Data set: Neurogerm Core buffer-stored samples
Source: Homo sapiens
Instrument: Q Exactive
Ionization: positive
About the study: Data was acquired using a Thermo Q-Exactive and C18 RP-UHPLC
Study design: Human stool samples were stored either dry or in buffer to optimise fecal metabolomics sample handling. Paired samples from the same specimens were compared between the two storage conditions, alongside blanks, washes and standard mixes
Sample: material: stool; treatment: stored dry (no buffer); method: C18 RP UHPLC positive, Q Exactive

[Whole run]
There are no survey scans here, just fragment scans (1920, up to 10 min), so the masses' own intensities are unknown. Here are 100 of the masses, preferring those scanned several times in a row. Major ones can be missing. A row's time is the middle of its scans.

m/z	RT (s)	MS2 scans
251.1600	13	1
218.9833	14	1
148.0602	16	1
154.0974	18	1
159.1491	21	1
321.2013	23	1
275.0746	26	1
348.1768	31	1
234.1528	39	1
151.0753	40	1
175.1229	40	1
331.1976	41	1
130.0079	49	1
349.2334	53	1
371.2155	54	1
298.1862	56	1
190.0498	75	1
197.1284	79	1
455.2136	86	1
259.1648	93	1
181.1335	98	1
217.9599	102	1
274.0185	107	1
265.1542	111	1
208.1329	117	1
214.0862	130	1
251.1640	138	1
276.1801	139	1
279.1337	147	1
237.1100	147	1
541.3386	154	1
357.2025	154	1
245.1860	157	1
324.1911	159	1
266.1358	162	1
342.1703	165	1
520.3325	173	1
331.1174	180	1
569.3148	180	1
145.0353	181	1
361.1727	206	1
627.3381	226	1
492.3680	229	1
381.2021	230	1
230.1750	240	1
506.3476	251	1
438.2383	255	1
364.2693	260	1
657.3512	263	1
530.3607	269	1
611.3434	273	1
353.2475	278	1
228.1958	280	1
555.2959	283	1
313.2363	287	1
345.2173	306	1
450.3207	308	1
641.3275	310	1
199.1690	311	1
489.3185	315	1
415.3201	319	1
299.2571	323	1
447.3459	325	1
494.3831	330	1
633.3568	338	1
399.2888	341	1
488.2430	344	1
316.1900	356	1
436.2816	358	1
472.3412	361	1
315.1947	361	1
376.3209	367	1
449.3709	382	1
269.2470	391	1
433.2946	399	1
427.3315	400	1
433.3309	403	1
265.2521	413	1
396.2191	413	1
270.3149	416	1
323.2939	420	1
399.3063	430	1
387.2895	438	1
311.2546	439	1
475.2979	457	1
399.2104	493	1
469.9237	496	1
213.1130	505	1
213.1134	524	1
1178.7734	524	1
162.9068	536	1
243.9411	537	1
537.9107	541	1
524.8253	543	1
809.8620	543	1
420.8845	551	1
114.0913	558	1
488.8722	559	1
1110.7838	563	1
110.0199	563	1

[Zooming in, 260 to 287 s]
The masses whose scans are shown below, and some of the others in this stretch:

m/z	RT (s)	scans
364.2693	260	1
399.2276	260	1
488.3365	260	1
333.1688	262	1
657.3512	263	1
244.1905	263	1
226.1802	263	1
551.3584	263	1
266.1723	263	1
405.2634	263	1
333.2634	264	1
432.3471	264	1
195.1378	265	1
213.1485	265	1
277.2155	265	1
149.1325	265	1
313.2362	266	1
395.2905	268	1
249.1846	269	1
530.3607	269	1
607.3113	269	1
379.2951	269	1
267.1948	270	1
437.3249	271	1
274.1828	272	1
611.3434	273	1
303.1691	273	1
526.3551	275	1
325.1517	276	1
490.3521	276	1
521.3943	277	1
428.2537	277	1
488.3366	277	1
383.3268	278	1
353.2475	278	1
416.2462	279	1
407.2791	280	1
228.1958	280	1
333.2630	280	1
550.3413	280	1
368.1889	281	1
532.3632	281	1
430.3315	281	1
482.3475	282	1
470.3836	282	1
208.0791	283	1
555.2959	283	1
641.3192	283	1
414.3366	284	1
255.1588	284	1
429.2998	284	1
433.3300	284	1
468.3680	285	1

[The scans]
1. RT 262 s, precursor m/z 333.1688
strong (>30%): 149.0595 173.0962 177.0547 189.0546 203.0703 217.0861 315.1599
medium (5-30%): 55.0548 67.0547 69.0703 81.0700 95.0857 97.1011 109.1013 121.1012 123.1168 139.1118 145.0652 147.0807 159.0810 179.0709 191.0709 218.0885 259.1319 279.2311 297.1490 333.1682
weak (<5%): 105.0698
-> Ion formula probably C19H25O5+. Estimated probability 0.63.
Peak formulas, by exact mass: 55.0548 C4H7+; 67.0547 C5H7+; 69.0703 C5H9+; 81.0700 C6H9+; 95.0857 C7H11+; 97.1011 C7H13+; 105.0698 C8H9+; 109.1013 C8H13+; 121.1012 C9H13+; 123.1168 C9H15+; 139.1118 C9H15O+; 145.0652 C10H9O+; 147.0807 C10H11O+; 149.0595 C9H9O2+; 159.0810 C11H11O+; 173.0962 C12H13O+; 177.0547 C10H9O3+; 179.0709 C10H11O3+; 189.0546 C11H9O3+; 191.0709 C11H11O3+; 203.0703 C12H11O3+; 217.0861 C13H13O3+; 259.1319 C16H19O3+; 297.1490 C19H21O3+; 315.1599 C19H23O4+; 333.1682 C19H25O5+ precursor

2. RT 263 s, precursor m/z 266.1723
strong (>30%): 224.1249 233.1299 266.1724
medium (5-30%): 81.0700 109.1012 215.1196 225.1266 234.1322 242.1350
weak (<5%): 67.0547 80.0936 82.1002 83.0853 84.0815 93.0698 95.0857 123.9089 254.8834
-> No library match. No formula scored well. Mass differences fit C3H6 to 224.1249. By mass alone: 109.1012 C8H13+, 95.0857 C7H11+, 83.0853 C6H11+, 81.0700 C6H9+, 67.0547 C5H7+.

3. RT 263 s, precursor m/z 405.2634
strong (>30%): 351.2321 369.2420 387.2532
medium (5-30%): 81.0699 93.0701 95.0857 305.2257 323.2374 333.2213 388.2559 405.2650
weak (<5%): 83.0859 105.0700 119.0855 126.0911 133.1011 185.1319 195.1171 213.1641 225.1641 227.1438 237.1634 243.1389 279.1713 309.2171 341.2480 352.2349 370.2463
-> Ion C24H37O5+, likely [M+H]+ of C24H36O5; structure open. Estimated probability 0.83.
Peak formulas, by exact mass: 81.0699 C6H9+; 93.0701 C7H9+; 95.0857 C7H11+; 105.0700 C8H9+; 227.1438 C16H19O+; 305.2257 C23H29+; 323.2374 C23H31O+; 333.2213 C24H29O+; 341.2480 C23H33O2+; 351.2321 C24H31O2+; 369.2420 C24H33O3+; 387.2532 C24H35O4+; 405.2650 C24H37O5+ precursor
Ranked candidates for C24H36O5 [M+H]+: 12alpha-hydroxy-3,7-diketocholanic acid, CC(CCC(=O)O)C1CCC2C3C(=O)CC4CC(=O)CCC4(C)C3CC(O)C12C, p=15%; 3alpha,12alpha-Dihydroxy-6-oxo-5beta-chol-7-en-24-oic Acid, CC(CCC(=O)O)C1CCC2C3=CC(=O)C4CC(O)CCC4(C)C3CC(O)C21C, p=9%; 6,7-diketolithocholic acid, CC(CCC(=O)O)C1CCC2C3C(=O)C(=O)C4CC(O)CCC4(C)C3CCC12C, p=4%; 3alpha-Hydroxy-1,7-dioxo-5beta-cholan-24-oic Acid, CC(CCC(=O)O)C1CCC2C3C(=O)CC4CC(O)CC(=O)C4(C)C3CCC12C, p=4%; 2beta,3beta-Dihydroxy-6-oxo-5alpha-chol-7-en-24-oic acid, CC(CCC(=O)O)C1CCC2C3=CC(=O)C4CC(O)C(O)CC4(C)C3CCC21C, p=3%; something else, p=65%

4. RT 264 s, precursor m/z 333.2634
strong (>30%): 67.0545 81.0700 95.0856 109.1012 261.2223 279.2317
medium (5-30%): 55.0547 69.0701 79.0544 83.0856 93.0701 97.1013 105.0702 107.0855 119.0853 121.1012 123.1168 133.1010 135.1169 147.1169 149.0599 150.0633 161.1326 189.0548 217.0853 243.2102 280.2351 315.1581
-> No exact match. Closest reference: 13,14-dihydro Prostaglandin F1-alpha, CCCCCC(O)CCC1C(O)CC(O)C1CCCCCCC(=O)O ([M+H]+ 359.2792), shifted by -26.0157 (-C2H2). 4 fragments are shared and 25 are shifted. That gives C18H36O5 ([M+H]+). Likely change: C2H2 fewer. The formula is firmer than the structure.
Peak formulas, by exact mass: 55.0547 C4H7+; 67.0545 C5H7+; 69.0701 C5H9+; 79.0544 C6H7+; 81.0700 C6H9+; 83.0856 C6H11+; 93.0701 C7H9+; 95.0856 C7H11+; 97.1013 C7H13+; 105.0702 C8H9+; 107.0855 C8H11+; 109.1012 C8H13+; 119.0853 C9H11+; 121.1012 C9H13+; 123.1168 C9H15+; 133.1010 C10H13+; 135.1169 C10H15+; 147.1169 C11H15+; 161.1326 C12H17+; 243.2102 C18H27+; 261.2223 C18H29O+; 279.2317 C18H31O2+

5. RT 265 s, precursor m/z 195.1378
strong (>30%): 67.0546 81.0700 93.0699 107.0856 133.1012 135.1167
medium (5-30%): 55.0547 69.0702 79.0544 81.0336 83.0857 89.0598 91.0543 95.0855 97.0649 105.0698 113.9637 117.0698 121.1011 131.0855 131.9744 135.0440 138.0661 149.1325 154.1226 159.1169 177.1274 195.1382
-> Ion formula C12H19O2+; adduct and structure open. Estimated probability 1.00.
Peak formulas, by exact mass: 55.0547 C4H7+; 67.0546 C5H7+; 69.0702 C5H9+; 79.0544 C6H7+; 81.0336 C5H5O+; 81.0700 C6H9+; 83.0857 C6H11+; 91.0543 C7H7+; 93.0699 C7H9+; 95.0855 C7H11+; 97.0649 C6H9O+; 105.0698 C8H9+; 107.0856 C8H11+; 117.0698 C9H9+; 121.1011 C9H13+; 131.0855 C10H11+; 133.1012 C10H13+; 135.1167 C10H15+; 149.1325 C11H17+; 159.1169 C12H15+; 177.1274 C12H17O+; 195.1382 C12H19O2+ precursor

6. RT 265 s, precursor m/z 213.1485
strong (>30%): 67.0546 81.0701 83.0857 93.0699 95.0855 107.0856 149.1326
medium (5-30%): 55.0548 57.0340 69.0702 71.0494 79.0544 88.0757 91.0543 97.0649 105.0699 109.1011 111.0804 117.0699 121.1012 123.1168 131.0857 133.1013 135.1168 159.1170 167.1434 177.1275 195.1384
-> Ion formula C12H21O3+; adduct and structure open. Estimated probability 1.00.
Peak formulas, by exact mass: 55.0548 C4H7+; 57.0340 C3H5O+; 67.0546 C5H7+; 69.0702 C5H9+; 71.0494 C4H7O+; 79.0544 C6H7+; 81.0701 C6H9+; 83.0857 C6H11+; 91.0543 C7H7+; 93.0699 C7H9+; 95.0855 C7H11+; 97.0649 C6H9O+; 105.0699 C8H9+; 107.0856 C8H11+; 109.1011 C8H13+; 111.0804 C7H11O+; 117.0699 C9H9+; 121.1012 C9H13+; 123.1168 C9H15+; 131.0857 C10H11+; 133.1013 C10H13+; 135.1168 C10H15+; 149.1326 C11H17+; 159.1170 C12H15+; 167.1434 C11H19O+; 177.1275 C12H17O+; 195.1384 C12H19O2+

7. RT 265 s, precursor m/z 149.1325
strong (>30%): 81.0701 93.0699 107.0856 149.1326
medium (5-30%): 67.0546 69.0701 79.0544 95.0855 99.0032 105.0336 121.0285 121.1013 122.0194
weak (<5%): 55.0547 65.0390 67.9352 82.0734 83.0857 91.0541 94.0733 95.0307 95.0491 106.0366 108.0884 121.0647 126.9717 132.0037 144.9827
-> Ion formula C11H17+; adduct and structure open. Estimated probability 1.00.
Peak formulas, by exact mass: 65.0390 C5H5+; 67.0546 C5H7+; 69.0701 C5H9+; 79.0544 C6H7+; 81.0701 C6H9+; 83.0857 C6H11+; 93.0699 C7H9+; 95.0855 C7H11+; 107.0856 C8H11+; 121.1013 C9H13+; 149.1326 C11H17+ precursor

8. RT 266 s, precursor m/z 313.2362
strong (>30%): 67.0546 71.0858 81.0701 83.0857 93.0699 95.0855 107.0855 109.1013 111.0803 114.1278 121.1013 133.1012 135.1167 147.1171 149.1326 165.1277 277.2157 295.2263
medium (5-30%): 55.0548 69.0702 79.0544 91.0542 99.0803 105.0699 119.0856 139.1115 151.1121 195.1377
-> Ion C18H33O4+, likely [M+H]+ of C18H32O4; structure open. Estimated probability 0.74.
Peak formulas, by exact mass: 55.0548 C4H7+; 67.0546 C5H7+; 69.0702 C5H9+; 71.0858 C5H11+; 79.0544 C6H7+; 81.0701 C6H9+; 83.0857 C6H11+; 91.0542 C7H7+; 93.0699 C7H9+; 95.0855 C7H11+; 99.0803 C6H11O+; 105.0699 C8H9+; 107.0855 C8H11+; 109.1013 C8H13+; 111.0803 C7H11O+; 119.0856 C9H11+; 121.1013 C9H13+; 133.1012 C10H13+; 135.1167 C10H15+; 139.1115 C9H15O+; 147.1171 C11H15+; 149.1326 C11H17+; 151.1121 C10H15O+; 165.1277 C11H17O+; 195.1377 C12H19O2+; 277.2157 C18H29O2+; 295.2263 C18H31O3+

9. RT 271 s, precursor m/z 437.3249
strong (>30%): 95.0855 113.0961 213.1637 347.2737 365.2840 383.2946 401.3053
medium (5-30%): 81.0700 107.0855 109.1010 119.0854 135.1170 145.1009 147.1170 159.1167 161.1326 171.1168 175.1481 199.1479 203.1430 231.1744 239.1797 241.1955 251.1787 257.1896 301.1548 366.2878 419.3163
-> Level 3: related to the [M+H]+ ion of 5beta-Bufol, CC(CCCC(C)(O)CO)C1CCC2C3C(O)CC4CC(O)CCC4(C)C3CC(O)C12C, with -CH4 (-16.0313 Da). 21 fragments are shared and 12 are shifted. Likely C26H44O5, observed as [M+H]+. The link is tentative.
Peak formulas, by exact mass: 95.0855 C7H11+; 107.0855 C8H11+; 109.1010 C8H13+; 119.0854 C9H11+; 135.1170 C10H15+; 145.1009 C11H13+; 147.1170 C11H15+; 159.1167 C12H15+; 161.1326 C12H17+; 171.1168 C13H15+; 175.1481 C13H19+; 199.1479 C15H19+; 213.1637 C16H21+; 239.1797 C18H23+; 347.2737 C26H35+; 365.2840 C26H37O+; 383.2946 C26H39O2+; 401.3053 C26H41O3+

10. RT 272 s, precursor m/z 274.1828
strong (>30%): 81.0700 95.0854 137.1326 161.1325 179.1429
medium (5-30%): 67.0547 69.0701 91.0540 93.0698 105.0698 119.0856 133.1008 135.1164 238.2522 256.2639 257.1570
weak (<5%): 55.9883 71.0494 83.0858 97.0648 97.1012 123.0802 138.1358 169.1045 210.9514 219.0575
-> Ion formula C14H28NO2S+; adduct and structure open. Estimated probability 0.96.
Peak formulas, by exact mass: 67.0547 C5H7+; 69.0701 C5H9+; 71.0494 C4H7O+; 81.0700 C6H9+; 83.0858 C6H11+; 91.0540 C7H7+; 93.0698 C7H9+; 95.0854 C7H11+; 97.1012 C7H13+; 105.0698 C8H9+; 119.0856 C9H11+; 133.1008 C10H13+; 135.1164 C10H15+; 137.1326 C10H17+; 161.1325 C12H17+; 179.1429 C12H19O+; 257.1570 C14H25O2S+

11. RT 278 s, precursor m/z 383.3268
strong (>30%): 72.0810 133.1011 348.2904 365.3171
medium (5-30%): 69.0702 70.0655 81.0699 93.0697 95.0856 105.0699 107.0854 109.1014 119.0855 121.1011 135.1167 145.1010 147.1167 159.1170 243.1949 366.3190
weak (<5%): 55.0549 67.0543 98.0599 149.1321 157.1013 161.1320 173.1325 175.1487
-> Ion C22H43N2O3+, likely [M+H]+ of C22H42N2O3; structure open. Estimated probability 0.96.
Peak formulas, by exact mass: 69.0702 C5H9+; 70.0655 C4H8N+; 72.0810 C4H10N+; 81.0699 C6H9+; 93.0697 C7H9+; 95.0856 C7H11+; 105.0699 C8H9+; 107.0854 C8H11+; 109.1014 C8H13+; 119.0855 C9H11+; 121.1011 C9H13+; 133.1011 C10H13+; 135.1167 C10H15+; 145.1010 C11H13+; 147.1167 C11H15+; 149.1321 C11H17+; 159.1170 C12H15+; 173.1325 C13H17+; 175.1487 C13H19+; 243.1949 C14H27O3+; 348.2904 C22H38NO2+; 365.3171 C22H41N2O2+

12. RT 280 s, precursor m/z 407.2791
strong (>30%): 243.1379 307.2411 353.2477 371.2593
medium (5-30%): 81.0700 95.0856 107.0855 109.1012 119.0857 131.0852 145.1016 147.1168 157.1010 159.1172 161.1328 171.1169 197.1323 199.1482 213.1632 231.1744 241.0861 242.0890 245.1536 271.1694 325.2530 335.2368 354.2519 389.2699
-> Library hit: 3-alpha-7-beta-12-keto; C24H38O5; [M+H]+; CC(CCC(=O)O)C1CCC2C3C(O)CC4CC(O)CCC4(C)C3CC(=O)C12C.
Peak formulas, by exact mass: 81.0700 C6H9+; 95.0856 C7H11+; 107.0855 C8H11+; 109.1012 C8H13+; 119.0857 C9H11+; 131.0852 C10H11+; 145.1016 C11H13+; 147.1168 C11H15+; 157.1010 C12H13+; 159.1172 C12H15+; 161.1328 C12H17+; 171.1169 C13H15+; 197.1323 C15H17+; 199.1482 C15H19+; 213.1632 C16H21+; 231.1744 C16H23O+; 245.1536 C16H21O2+; 307.2411 C23H31+; 325.2530 C23H33O+; 335.2368 C24H31O+; 353.2477 C24H33O2+; 371.2593 C24H35O3+; 389.2699 C24H37O4+

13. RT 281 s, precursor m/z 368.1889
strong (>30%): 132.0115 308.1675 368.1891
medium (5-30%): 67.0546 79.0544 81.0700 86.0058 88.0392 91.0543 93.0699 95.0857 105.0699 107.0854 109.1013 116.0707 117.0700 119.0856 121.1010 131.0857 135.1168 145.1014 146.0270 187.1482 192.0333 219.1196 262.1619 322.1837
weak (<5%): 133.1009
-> Ion C19H30NO4S+, likely [M+H]+ of C19H29NO4S; structure open. Estimated probability 0.91.
Peak formulas, by exact mass: 67.0546 C5H7+; 79.0544 C6H7+; 81.0700 C6H9+; 86.0058 C3H4NS+; 88.0392 C3H6NO2+; 91.0543 C7H7+; 93.0699 C7H9+; 95.0857 C7H11+; 105.0699 C8H9+; 107.0854 C8H11+; 109.1013 C8H13+; 116.0707 C5H10NO2+; 117.0700 C9H9+; 119.0856 C9H11+; 121.1010 C9H13+; 131.0857 C10H11+; 132.0115 C4H6NO2S+; 133.1009 C10H13+; 135.1168 C10H15+; 145.1014 C11H13+; 146.0270 C5H8NO2S+; 187.1482 C14H19+; 192.0333 C6H10NO4S+; 219.1196 C14H19S+; 262.1619 C16H24NS+; 308.1675 C17H26NO2S+; 322.1837 C18H28NO2S+; 368.1891 C19H30NO4S+ precursor

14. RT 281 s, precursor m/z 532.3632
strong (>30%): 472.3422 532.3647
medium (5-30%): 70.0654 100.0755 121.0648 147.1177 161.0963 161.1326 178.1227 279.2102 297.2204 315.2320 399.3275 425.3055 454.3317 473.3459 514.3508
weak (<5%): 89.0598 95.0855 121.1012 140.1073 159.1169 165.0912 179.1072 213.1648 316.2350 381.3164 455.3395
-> Precursor ion composition C31H50NO6+; no structure assigned.
Peak formulas, by exact mass: 70.0654 C4H8N+; 100.0755 C5H10NO+; 121.0648 C8H9O+; 147.1177 C11H15+; 159.1169 C12H15+; 161.0963 C11H13O+; 161.1326 C12H17+; 178.1227 C11H16NO+; 279.2102 C21H27+; 297.2204 C21H29O+; 315.2320 C21H31O2+; 399.3275 C27H43O2+; 425.3055 C28H41O3+; 454.3317 C29H44NO3+; 472.3422 C29H46NO4+; 514.3508 C31H48NO5+; 532.3647 C31H50NO6+ precursor

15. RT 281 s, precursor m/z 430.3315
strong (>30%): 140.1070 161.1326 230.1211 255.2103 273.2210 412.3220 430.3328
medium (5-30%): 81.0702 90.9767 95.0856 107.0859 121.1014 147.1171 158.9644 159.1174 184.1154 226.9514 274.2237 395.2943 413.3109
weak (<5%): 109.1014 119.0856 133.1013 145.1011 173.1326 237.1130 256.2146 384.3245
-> Ion formula C27H44NO3+; adduct and structure open. Estimated probability 1.00. Likely class: Steroids and steroid derivatives.
Peak formulas, by exact mass: 81.0702 C6H9+; 95.0856 C7H11+; 107.0859 C8H11+; 121.1014 C9H13+; 140.1070 C8H14NO+; 147.1171 C11H15+; 159.1174 C12H15+; 161.1326 C12H17+; 255.2103 C19H27+; 273.2210 C19H29O+; 395.2943 C27H39O2+; 412.3220 C27H42NO2+; 430.3328 C27H44NO3+ precursor

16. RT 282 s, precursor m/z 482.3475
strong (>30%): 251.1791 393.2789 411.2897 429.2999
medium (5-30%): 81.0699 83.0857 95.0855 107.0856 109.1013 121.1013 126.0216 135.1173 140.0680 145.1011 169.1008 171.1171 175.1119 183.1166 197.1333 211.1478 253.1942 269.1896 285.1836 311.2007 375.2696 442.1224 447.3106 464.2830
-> Ion C27H48NO6+, likely [M+NH4]+ of C27H44O6; structure open. Estimated probability 0.93.
Peak formulas, by exact mass: 81.0699 C6H9+; 83.0857 C6H11+; 95.0855 C7H11+; 107.0856 C8H11+; 109.1013 C8H13+; 121.1013 C9H13+; 135.1173 C10H15+; 145.1011 C11H13+; 169.1008 C13H13+; 171.1171 C13H15+; 175.1119 C12H15O+; 183.1166 C14H15+; 197.1333 C15H17+; 211.1478 C16H19+; 251.1791 C19H23+; 253.1942 C19H25+; 393.2789 C27H37O2+; 411.2897 C27H39O3+; 429.2999 C27H41O4+; 447.3106 C27H43O5+

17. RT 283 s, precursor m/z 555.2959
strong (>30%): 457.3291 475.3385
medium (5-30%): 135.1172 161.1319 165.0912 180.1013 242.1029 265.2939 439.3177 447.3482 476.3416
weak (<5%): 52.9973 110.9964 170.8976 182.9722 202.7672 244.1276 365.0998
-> Ion C27H48NaO8S+, likely [M+Na]+ of C27H48O8S; structure open. Estimated probability 0.94.
Peak formulas, by exact mass: 135.1172 C10H15+; 161.1319 C12H17+; 165.0912 C10H13O2+; 182.9722 C5H4NaO4S+; 457.3291 C27H46NaO4+; 475.3385 C27H48NaO5+

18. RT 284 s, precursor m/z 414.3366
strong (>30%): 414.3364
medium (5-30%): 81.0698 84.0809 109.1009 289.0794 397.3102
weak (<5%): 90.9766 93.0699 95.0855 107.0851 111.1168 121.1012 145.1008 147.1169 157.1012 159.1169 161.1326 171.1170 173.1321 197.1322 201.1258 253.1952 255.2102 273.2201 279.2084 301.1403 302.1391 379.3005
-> Ion formula C27H44NO2+; adduct and structure open. Estimated probability 0.97.
Peak formulas, by exact mass: 81.0698 C6H9+; 84.0809 C5H10N+; 93.0699 C7H9+; 95.0855 C7H11+; 107.0851 C8H11+; 109.1009 C8H13+; 111.1168 C8H15+; 121.1012 C9H13+; 145.1008 C11H13+; 147.1169 C11H15+; 157.1012 C12H13+; 159.1169 C12H15+; 161.1326 C12H17+; 171.1170 C13H15+; 173.1321 C13H17+; 197.1322 C15H17+; 253.1952 C19H25+; 255.2102 C19H27+; 273.2201 C19H29O+; 379.3005 C27H39O+; 397.3102 C27H41O2+; 414.3364 C27H44NO2+ precursor

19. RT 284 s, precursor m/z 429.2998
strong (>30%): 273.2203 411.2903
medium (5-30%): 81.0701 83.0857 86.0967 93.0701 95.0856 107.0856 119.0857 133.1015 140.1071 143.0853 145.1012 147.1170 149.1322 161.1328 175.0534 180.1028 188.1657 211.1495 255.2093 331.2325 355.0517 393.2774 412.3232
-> Appears at about the same time as scan 16, and together they fit one molecule, C27H44O6, as [M+NH4]+ there and [M+H-2H2O]+ here. Without that clue: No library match. No formula scored well. Mass differences fit H2O to 411.2903. By mass alone: 161.1328 C12H17+, 149.1322 C11H17+, 147.1170 C11H15+, 145.1012 C11H13+, 143.0853 C11H11+, 140.1071 C8H14NO+, 133.1015 C10H13+, 119.0857 C9H11+, 107.0856 C8H11+, 95.0856 C7H11+, 93.0701 C7H9+, 86.0967 C5H12N+, 83.0857 C6H11+, 81.0701 C6H9+. Often a marker: 86.0967 (leucine or isoleucine immonium); isomers are possible.

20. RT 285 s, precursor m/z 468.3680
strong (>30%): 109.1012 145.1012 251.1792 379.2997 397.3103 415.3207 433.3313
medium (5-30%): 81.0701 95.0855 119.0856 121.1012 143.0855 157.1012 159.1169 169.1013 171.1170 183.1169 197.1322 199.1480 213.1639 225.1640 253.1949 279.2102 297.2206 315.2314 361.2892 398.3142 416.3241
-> Ion C27H50NO5+, likely [M+NH4]+ of C27H46O5; structure open. Estimated probability 0.94.
Peak formulas, by exact mass: 81.0701 C6H9+; 95.0855 C7H11+; 109.1012 C8H13+; 119.0856 C9H11+; 121.1012 C9H13+; 143.0855 C11H11+; 145.1012 C11H13+; 157.1012 C12H13+; 159.1169 C12H15+; 169.1013 C13H13+; 171.1170 C13H15+; 183.1169 C14H15+; 197.1322 C15H17+; 199.1480 C15H19+; 213.1639 C16H21+; 225.1640 C17H21+; 251.1792 C19H23+; 253.1949 C19H25+; 379.2997 C27H39O+; 397.3103 C27H41O2+; 415.3207 C27H43O3+; 433.3313 C27H45O4+

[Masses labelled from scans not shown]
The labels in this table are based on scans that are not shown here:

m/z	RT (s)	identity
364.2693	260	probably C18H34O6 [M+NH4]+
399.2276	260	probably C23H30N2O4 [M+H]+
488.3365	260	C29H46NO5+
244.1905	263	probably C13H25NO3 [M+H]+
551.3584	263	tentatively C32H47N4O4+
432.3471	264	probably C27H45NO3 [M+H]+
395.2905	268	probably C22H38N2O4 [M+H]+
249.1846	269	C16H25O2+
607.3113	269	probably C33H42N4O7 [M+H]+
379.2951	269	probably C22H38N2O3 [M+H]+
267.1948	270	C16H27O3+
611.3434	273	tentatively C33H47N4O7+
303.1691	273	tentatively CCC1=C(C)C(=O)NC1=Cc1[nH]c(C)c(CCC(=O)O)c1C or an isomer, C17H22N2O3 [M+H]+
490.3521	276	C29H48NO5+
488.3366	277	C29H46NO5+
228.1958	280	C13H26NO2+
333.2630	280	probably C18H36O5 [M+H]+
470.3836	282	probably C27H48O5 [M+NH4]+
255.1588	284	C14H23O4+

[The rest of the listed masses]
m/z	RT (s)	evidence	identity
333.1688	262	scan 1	tentatively C19H25O5+
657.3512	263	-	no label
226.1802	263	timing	probably [M+H-H2O]+ of the molecule that gives 244.1905 (C13H25NO3)
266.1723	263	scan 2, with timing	probably [M+Na]+ of the molecule that gives 244.1905 (C13H25NO3)
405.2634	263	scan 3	probably C24H36O5 [M+H]+
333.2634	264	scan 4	probably C18H36O5 [M+H]+
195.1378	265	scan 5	C12H19O2+
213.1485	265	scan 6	C12H21O3+
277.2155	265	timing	probably [M+H-2H2O]+ of the molecule that gives 313.2362 (C18H32O4)
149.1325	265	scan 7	C11H17+
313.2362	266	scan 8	probably C18H32O4 [M+H]+
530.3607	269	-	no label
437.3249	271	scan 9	probably C26H44O5 [M+H]+
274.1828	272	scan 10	C14H28NO2S+
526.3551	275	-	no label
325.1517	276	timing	probably [M+Na]+ of the molecule that gives 303.1691 (tentatively CCC1=C(C)C(=O)NC1=Cc1[nH]c(C)c(CCC(=O)O)c1C or an isomer)
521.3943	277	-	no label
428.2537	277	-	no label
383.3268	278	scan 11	probably C22H42N2O3 [M+H]+
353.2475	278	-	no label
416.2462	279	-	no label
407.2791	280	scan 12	putatively 3-alpha-7-beta-12-keto, C24H38O5 [M+H]+
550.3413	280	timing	probably [M+NH4]+ of the molecule that gives 555.2959 (C27H48O8S)
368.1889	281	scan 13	probably C19H29NO4S [M+H]+
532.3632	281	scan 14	C31H50NO6+
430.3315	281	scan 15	C27H44NO3+
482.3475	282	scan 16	probably C27H44O6 [M+NH4]+
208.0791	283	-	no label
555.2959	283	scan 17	probably C27H48O8S [M+Na]+
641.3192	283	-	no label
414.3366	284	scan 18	C27H44NO2+
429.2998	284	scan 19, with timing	probably [M+H-2H2O]+ of the molecule that gives 482.3475 (C27H44O6)
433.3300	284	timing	probably [M+H-H2O]+ of the molecule that gives 468.3680 (C27H46O5)
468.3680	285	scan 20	probably C27H46O5 [M+NH4]+

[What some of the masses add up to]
- At 263 s, 3 masses probably come from one molecule, C13H25NO3: 244.1905 [M+H]+, 266.1723 [M+Na]+ and 226.1802 [M+H-H2O]+.
- At 266 s, 2 masses probably come from one molecule, C18H32O4: 313.2362 [M+H]+ and 277.2155 [M+H-2H2O]+.
- At 273 s, 2 masses probably come from one molecule, tentatively CCC1=C(C)C(=O)NC1=Cc1[nH]c(C)c(CCC(=O)O)c1C or an isomer (C17H22N2O3): 303.1691 [M+H]+ and 325.1517 [M+Na]+.
- At 282 s, 2 masses probably come from one molecule, C27H44O6: 482.3475 [M+NH4]+ and 429.2998 [M+H-2H2O]+.
- At 283 s, 2 masses probably come from one molecule, C27H48O8S: 555.2959 [M+Na]+ and 550.3413 [M+NH4]+.
- At 285 s, 2 masses probably come from one molecule, C27H46O5: 468.3680 [M+NH4]+ and 433.3300 [M+H-H2O]+.